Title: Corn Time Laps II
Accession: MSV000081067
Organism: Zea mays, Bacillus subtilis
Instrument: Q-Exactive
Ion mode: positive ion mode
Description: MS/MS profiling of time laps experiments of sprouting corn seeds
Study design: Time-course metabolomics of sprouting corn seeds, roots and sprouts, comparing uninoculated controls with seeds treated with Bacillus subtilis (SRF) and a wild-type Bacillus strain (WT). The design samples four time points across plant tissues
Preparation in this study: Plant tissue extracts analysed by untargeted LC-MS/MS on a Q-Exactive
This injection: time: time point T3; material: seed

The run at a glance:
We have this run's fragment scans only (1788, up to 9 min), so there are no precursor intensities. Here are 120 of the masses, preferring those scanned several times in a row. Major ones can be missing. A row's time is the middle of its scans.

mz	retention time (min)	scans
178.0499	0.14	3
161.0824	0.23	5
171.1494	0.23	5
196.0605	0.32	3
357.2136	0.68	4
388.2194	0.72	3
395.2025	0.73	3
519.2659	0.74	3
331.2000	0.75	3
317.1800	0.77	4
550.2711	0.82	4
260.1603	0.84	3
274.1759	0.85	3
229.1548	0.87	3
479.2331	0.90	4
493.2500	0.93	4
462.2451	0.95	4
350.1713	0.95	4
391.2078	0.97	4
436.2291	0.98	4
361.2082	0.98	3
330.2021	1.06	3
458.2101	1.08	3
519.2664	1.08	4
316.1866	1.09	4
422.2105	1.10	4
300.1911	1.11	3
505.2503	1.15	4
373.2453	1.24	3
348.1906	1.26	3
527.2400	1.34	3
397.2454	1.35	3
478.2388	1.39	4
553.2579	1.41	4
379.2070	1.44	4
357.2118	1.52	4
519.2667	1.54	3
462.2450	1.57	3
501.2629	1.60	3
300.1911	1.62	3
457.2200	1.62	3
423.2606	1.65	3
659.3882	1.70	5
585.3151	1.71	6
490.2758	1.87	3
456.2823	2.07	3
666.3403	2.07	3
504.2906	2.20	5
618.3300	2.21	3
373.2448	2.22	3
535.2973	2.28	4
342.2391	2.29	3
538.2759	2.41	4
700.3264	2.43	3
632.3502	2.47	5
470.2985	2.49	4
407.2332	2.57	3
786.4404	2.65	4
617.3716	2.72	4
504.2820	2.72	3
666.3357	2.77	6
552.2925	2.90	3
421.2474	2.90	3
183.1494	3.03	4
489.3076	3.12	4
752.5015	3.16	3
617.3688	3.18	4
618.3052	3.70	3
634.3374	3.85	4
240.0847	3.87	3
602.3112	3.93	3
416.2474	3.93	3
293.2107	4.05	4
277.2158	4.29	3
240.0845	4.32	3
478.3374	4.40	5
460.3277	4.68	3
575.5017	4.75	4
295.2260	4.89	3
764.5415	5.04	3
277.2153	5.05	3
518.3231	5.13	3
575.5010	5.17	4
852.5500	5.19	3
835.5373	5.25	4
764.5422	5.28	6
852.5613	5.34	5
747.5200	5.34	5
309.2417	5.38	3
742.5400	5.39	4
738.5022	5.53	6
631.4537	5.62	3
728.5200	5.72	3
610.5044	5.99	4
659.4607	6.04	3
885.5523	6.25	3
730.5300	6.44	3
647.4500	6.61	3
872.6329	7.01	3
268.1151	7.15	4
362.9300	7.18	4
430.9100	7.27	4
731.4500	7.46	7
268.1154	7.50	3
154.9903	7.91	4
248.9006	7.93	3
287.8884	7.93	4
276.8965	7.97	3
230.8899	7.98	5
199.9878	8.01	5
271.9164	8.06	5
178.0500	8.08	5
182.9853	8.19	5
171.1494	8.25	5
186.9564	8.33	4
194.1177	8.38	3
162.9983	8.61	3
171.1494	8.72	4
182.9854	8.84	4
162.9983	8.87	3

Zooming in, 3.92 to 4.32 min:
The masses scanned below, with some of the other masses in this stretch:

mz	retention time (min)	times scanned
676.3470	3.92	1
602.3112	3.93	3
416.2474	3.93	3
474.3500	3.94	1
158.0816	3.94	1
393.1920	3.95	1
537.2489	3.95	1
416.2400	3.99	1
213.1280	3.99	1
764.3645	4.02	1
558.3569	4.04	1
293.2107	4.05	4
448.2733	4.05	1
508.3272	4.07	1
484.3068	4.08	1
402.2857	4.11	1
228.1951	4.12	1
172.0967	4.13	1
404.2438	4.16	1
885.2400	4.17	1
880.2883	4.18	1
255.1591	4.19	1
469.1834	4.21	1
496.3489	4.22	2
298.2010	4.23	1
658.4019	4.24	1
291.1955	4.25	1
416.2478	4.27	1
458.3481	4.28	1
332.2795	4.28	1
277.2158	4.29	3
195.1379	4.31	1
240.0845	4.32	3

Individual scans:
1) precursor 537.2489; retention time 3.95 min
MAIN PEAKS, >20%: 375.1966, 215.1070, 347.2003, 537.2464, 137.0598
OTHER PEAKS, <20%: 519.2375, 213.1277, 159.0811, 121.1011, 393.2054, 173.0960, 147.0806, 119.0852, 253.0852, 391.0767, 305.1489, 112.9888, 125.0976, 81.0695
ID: Tentative composition C31H37O8+. Estimated probability 0.65.
Peak assignments: 81.0695 C6H9+; 119.0852 C9H11+; 121.1011 C9H13+; 137.0598 C8H9O2+; 147.0806 C10H11O+; 159.0811 C11H11O+; 173.0960 C12H13O+; 213.1277 C15H17O+; 215.1070 C14H15O2+; 253.0852 C16H13O3+; 347.2003 C24H27O2+ loss of C7H10O6; 375.1966 C25H27O3+ loss of C6H10O5; 393.2054 C25H29O4+ loss of C6H8O4; 519.2375 C31H35O7+ loss of H2O; 537.2464 precursor

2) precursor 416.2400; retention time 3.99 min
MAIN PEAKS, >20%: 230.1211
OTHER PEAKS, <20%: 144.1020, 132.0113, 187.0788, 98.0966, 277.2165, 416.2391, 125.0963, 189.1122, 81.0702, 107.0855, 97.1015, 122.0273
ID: By mass alone: 144.1020 C7H14NO2+, 125.0963 C8H13O+, 107.0855 C8H11+, 98.0966 C6H12N+, 97.1015 C7H13+, 81.0702 C6H9+. No confident formula. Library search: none.

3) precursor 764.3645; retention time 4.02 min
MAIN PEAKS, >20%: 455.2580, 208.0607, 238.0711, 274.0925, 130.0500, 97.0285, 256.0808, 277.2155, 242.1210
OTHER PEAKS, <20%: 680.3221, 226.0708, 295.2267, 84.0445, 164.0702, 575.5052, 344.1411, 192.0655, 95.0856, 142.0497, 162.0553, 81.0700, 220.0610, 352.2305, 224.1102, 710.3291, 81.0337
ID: By mass alone: 142.0497 C6H8NO3+, 130.0500 C5H8NO3+, 97.0285 C5H5O2+, 95.0856 C7H11+, 84.0445 C4H6NO+, 81.0700 C6H9+. No confident formula. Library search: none.

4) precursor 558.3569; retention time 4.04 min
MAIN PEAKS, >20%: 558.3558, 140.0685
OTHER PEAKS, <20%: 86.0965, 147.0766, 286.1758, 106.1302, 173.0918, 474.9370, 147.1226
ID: By mass alone: 173.0918 C7H13N2O3+, 147.0766 C5H11N2O3+, 86.0965 C5H12N+. No confident formula. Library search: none.

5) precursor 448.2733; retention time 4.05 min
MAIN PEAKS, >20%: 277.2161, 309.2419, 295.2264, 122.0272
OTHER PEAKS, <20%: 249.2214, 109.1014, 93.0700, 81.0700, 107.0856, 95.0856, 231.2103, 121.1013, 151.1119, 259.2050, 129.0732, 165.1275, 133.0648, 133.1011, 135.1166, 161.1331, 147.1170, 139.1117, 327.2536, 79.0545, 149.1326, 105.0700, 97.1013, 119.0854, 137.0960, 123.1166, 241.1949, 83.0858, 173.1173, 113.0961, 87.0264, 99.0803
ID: Tentative composition C22H42NO6S+. Estimated probability 0.56.
Peak assignments: 79.0545 C6H7+; 81.0700 C6H9+; 83.0858 C6H11+; 87.0264 C4H7S+; 93.0700 C7H9+; 95.0856 C7H11+; 97.1013 C7H13+; 99.0803 C6H11O+; 105.0700 C8H9+; 107.0856 C8H11+; 109.1014 C8H13+; 113.0961 C7H13O+; 119.0854 C9H11+; 121.1013 C9H13+; 122.0272 C3H8NO2S+; 123.1166 C9H15+; 129.0732 C7H13S+; 133.0648 C9H9O+; 133.1011 C10H13+; 135.1166 C10H15+; 137.0960 C9H13O+; 139.1117 C9H15O+; 147.1170 C11H15+; 149.1326 C11H17+; 151.1119 C10H15O+; 161.1331 C12H17+; 165.1275 C11H17O+; 173.1173 C9H17O3+; 231.2103 C17H27+; 241.1949 C18H25+; 249.2214 C17H29O+ loss of C5H13NO5S; 277.2161 C18H29O2+; 295.2264 C18H31O3+ loss of C4H11NO3S; 309.2419 C19H33O3+ loss of C3H9NO3S; 327.2536 C19H35O4+ loss of C3H7NO2S

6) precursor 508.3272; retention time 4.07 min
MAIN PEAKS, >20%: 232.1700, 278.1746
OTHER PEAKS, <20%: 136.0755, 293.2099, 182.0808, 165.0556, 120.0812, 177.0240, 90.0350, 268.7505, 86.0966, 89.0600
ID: Tentative composition C28H46NO7+. A better scan would help confirm this. Estimated probability 0.73.
Peak assignments: 86.0966 C5H12N+; 120.0812 C8H10N+; 136.0755 C8H10NO+; 165.0556 C9H9O3+; 182.0808 C9H12NO3+; 232.1700 C15H22NO+; 278.1746 C16H24NO3+; 293.2099 C18H29O3+

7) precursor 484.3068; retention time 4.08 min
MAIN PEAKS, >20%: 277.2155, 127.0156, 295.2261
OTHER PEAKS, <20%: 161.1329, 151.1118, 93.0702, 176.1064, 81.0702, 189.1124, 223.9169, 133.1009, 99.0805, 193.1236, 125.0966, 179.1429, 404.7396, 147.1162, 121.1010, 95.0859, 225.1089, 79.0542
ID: By mass alone: 161.1329 C12H17+, 147.1162 C11H15+, 133.1009 C10H13+, 125.0966 C8H13O+, 121.1010 C9H13+, 93.0702 C7H9+, 81.0702 C6H9+. No confident formula. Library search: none.

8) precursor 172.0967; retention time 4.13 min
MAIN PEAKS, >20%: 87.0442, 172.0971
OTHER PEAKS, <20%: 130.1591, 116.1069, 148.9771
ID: Ion formula C8H14NO3+; adduct and structure open. A better scan would help confirm this. Estimated probability 0.97.
Peak assignments: 87.0442 C4H7O2+ loss of C4H7NO; 116.1069 C6H14NO+ loss of C2O2; 172.0971 precursor

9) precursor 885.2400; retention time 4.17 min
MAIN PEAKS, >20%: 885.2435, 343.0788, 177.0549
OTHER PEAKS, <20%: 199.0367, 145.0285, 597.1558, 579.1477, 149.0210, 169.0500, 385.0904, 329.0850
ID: [M+Na]+ of C40H46O21: COc1cc(C=CC(=O)OCC2OC(COC(C)=O)(OC3OC(COC(C)=O)C(OC(C)=O)C(O)C3OC(C)=O)C(OC(=O)C=Cc3ccc(O)c(OC)c3)C2O)ccc1O, or an isomer much like it. Estimated probability 0.95.
Chance of each structure for C40H46O21 [M+Na]+: 0.17 COc1cc(C=CC(=O)OCC2OC(COC(C)=O)(OC3OC(COC(C)=O)C(OC(C)=O)C(O)C3OC(C)=O)C(OC(=O)C=Cc3ccc(O)c(OC)c3)C2O)ccc1O; 0.10 COc1cc(C=CC(=O)OCC2OC(COC(C)=O)(OC3OC(COC(C)=O)C(O)C(OC(C)=O)C3OC(C)=O)C(OC(=O)C=Cc3ccc(O)c(OC)c3)C2O)ccc1O; 0.06 COc1cc(C=CC(=O)OCC2OC(COC(C)=O)(OC3OC(COC(C)=O)C(OC(C)=O)C(OC(C)=O)C3O)C(OC(=O)C=Cc3ccc(O)c(OC)c3)C2O)ccc1O; 0.04 COc1cc(C=CC(=O)OCC2OC(CO)(OC3OC(COC(C)=O)C(OC(C)=O)C(O)C3OC(C)=O)C(OC(=O)C=Cc3ccc(OC(C)=O)c(OC)c3)C2O)ccc1O (in silico); 0.63 not listed
Peak assignments: 145.0285 C9H5O2+; 149.0210 C6H6NaO3+; 169.0500 C8H9O4+; 177.0549 C10H9O3+; 199.0367 C10H8NaO3+; 343.0788 C16H16NaO7+; 597.1558 C28H30NaO13+; 885.2435 precursor

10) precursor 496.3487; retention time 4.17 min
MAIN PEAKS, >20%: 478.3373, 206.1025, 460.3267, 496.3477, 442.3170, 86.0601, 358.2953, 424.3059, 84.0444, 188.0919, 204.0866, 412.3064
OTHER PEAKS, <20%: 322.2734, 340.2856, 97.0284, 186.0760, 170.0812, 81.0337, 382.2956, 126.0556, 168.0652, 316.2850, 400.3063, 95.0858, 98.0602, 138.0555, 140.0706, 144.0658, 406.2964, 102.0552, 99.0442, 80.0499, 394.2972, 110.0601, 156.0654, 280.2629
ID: Ion C24H50NO9+, likely [M+H]+ of C24H49NO9; structure open. Estimated probability 0.81.
Peak assignments: 80.0499 C5H6N+; 81.0337 C5H5O+; 84.0444 C4H6NO+; 86.0601 C4H8NO+; 95.0858 C7H11+; 97.0284 C5H5O2+; 98.0602 C5H8NO+; 99.0442 C5H7O2+; 102.0552 C4H8NO2+; 110.0601 C6H8NO+; 126.0556 C6H8NO2+; 138.0555 C7H8NO2+; 140.0706 C7H10NO2+; 144.0658 C6H10NO3+; 156.0654 C7H10NO3+; 168.0652 C8H10NO3+; 170.0812 C8H12NO3+; 186.0760 C8H12NO4+; 188.0919 C8H14NO4+; 204.0866 C8H14NO5+; 206.1025 C8H16NO5+; 316.2850 C18H38NO3+ loss of C6H12O6; 358.2953 C20H40NO4+ loss of C4H10O5; 382.2956 C22H40NO4+; 394.2972 C23H40NO4+; 400.3063 C22H42NO5+; 406.2964 C24H40NO4+; 412.3064 C23H42NO5+; 424.3059 C24H42NO5+; 442.3170 C24H44NO6+ loss of 3 H2O; 460.3267 C24H46NO7+ loss of 2 H2O; 478.3373 C24H48NO8+ loss of H2O; 496.3477 precursor

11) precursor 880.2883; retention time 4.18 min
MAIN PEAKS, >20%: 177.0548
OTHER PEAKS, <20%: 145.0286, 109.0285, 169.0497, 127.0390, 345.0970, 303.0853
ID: Tentatively COc1cc(C=CC(=O)OCC2OC(COC(C)=O)(OC3OC(COC(C)=O)C(O)C(OC(C)=O)C3OC(C)=O)C(OC(=O)C=Cc3ccc(O)c(OC)c3)C2O)ccc1O or a related isomer (C40H46O21, [M+NH4]+). Estimated probability 0.53. Class: Carboxylic acids and derivatives.
Peak assignments: 109.0285 C6H5O2+; 127.0390 C6H7O3+; 145.0286 C9H5O2+; 169.0497 C8H9O4+; 177.0548 C10H9O3+; 303.0853 C16H15O6+; 345.0970 C18H17O7+

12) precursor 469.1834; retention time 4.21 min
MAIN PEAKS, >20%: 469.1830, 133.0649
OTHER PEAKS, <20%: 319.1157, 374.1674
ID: Tentative composition C24H30NaO8+. Estimated probability 0.51.
Peak assignments: 133.0649 C9H9O+; 319.1157 C15H20NaO6+ loss of C9H10O2; 469.1830 precursor

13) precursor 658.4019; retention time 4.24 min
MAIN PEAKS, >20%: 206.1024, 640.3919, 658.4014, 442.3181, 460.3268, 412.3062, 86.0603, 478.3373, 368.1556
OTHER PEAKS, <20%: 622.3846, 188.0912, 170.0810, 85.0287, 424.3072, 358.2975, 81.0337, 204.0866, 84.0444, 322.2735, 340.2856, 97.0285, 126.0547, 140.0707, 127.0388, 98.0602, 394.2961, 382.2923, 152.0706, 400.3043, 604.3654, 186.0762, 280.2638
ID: Neutral losses: H2O to 640.3919, C6H12O6 to 478.3373. By mass alone: 140.0707 C7H10NO2+, 98.0602 C5H8NO+, 97.0285 C5H5O2+, 86.0603 C4H8NO+, 85.0287 C4H5O2+, 84.0444 C4H6NO+, 81.0337 C5H5O+. No confident formula. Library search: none.

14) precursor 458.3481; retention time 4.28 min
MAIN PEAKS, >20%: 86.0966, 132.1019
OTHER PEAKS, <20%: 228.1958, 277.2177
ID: Ion C25H48NO6+; neutral C25H47NO6, RDBE 3; structure open.
Peak assignments: 86.0966 C5H12N+; 132.1019 C6H14NO2+; 228.1958 C13H26NO2+

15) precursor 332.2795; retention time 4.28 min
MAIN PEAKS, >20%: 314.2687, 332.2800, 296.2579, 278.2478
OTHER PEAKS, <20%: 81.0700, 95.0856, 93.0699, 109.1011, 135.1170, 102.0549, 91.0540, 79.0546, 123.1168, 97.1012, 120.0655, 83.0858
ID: Ion C18H38NO4+, likely [M+H]+ of C18H37NO4; structure open. Estimated probability 0.88.
Peak assignments: 79.0546 C6H7+; 81.0700 C6H9+; 83.0858 C6H11+; 91.0540 C7H7+; 93.0699 C7H9+; 95.0856 C7H11+; 97.1012 C7H13+; 102.0549 C4H8NO2+; 109.1011 C8H13+; 120.0655 C4H10NO3+; 123.1168 C9H15+; 135.1170 C10H15+; 278.2478 C18H32NO+ loss of 3 H2O; 296.2579 C18H34NO2+ loss of 2 H2O; 314.2687 C18H36NO3+ loss of H2O; 332.2800 precursor

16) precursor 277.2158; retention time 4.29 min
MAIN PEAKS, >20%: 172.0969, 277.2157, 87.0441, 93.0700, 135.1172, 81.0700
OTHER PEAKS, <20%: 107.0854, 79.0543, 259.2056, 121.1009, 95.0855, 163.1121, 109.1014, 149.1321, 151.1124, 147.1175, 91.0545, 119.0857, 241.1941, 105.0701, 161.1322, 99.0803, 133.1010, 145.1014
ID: Ion formula C18H29O2+; adduct and structure open. Estimated probability 1.00.
Peak assignments: 79.0543 C6H7+ loss of C12H22O2; 81.0700 C6H9+ loss of C12H20O2; 87.0441 C4H7O2+ loss of C14H22; 91.0545 C7H7+ loss of C11H22O2; 93.0700 C7H9+ loss of C11H20O2; 95.0855 C7H11+ loss of C11H18O2; 99.0803 C6H11O+ loss of C12H18O; 105.0701 C8H9+ loss of C10H20O2; 107.0854 C8H11+ loss of C10H18O2; 109.1014 C8H13+ loss of C10H16O2; 119.0857 C9H11+ loss of C9H18O2; 121.1009 C9H13+ loss of C9H16O2; 133.1010 C10H13+ loss of C8H16O2; 135.1172 C10H15+ loss of C8H14O2; 145.1014 C11H13+ loss of C7H16O2; 147.1175 C11H15+ loss of C7H14O2; 149.1321 C11H17+ loss of C7H12O2; 151.1124 C10H15O+ loss of C8H14O; 161.1322 C12H17+ loss of C6H12O2; 163.1121 C11H15O+ loss of C7H14O; 241.1941 C18H25+ loss of 2 H2O; 259.2056 C18H27O+ loss of H2O; 277.2157 precursor

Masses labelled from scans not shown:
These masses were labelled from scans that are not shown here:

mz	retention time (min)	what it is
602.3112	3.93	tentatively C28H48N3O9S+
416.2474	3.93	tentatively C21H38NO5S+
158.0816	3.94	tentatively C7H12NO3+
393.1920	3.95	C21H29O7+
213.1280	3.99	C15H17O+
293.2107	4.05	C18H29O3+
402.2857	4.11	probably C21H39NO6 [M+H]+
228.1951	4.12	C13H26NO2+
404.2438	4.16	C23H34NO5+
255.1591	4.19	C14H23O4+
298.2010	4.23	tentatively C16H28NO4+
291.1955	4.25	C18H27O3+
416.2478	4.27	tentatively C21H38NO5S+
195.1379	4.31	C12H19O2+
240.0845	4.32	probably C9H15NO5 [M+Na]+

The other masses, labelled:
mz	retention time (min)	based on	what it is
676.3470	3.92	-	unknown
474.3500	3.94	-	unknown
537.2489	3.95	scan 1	tentatively C31H37O8+
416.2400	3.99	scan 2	unknown
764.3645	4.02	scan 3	unknown
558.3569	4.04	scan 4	unknown
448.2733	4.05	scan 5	tentatively C22H42NO6S+
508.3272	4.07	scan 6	tentatively C28H46NO7+
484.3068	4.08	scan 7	unknown
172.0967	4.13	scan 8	probably C8H14NO3+
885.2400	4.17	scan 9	COc1cc(C=CC(=O)OCC2OC(COC(C)=O)(OC3OC(COC(C)=O)C(OC(C)=O)C(O)C3OC(C)=O)C(OC(=O)C=Cc3ccc(O)c(OC)c3)C2O)ccc1O or an isomer, C40H46O21 [M+Na]+
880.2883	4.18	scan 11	tentatively COc1cc(C=CC(=O)OCC2OC(COC(C)=O)(OC3OC(COC(C)=O)C(O)C(OC(C)=O)C3OC(C)=O)C(OC(=O)C=Cc3ccc(O)c(OC)c3)C2O)ccc1O or an isomer, C40H46O21 [M+NH4]+
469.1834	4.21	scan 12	tentatively C24H30NaO8+
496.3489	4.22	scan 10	probably C24H49NO9 [M+H]+
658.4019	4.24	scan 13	unknown
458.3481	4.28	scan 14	C25H48NO6+
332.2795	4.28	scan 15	probably C18H37NO4 [M+H]+
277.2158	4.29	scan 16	C18H29O2+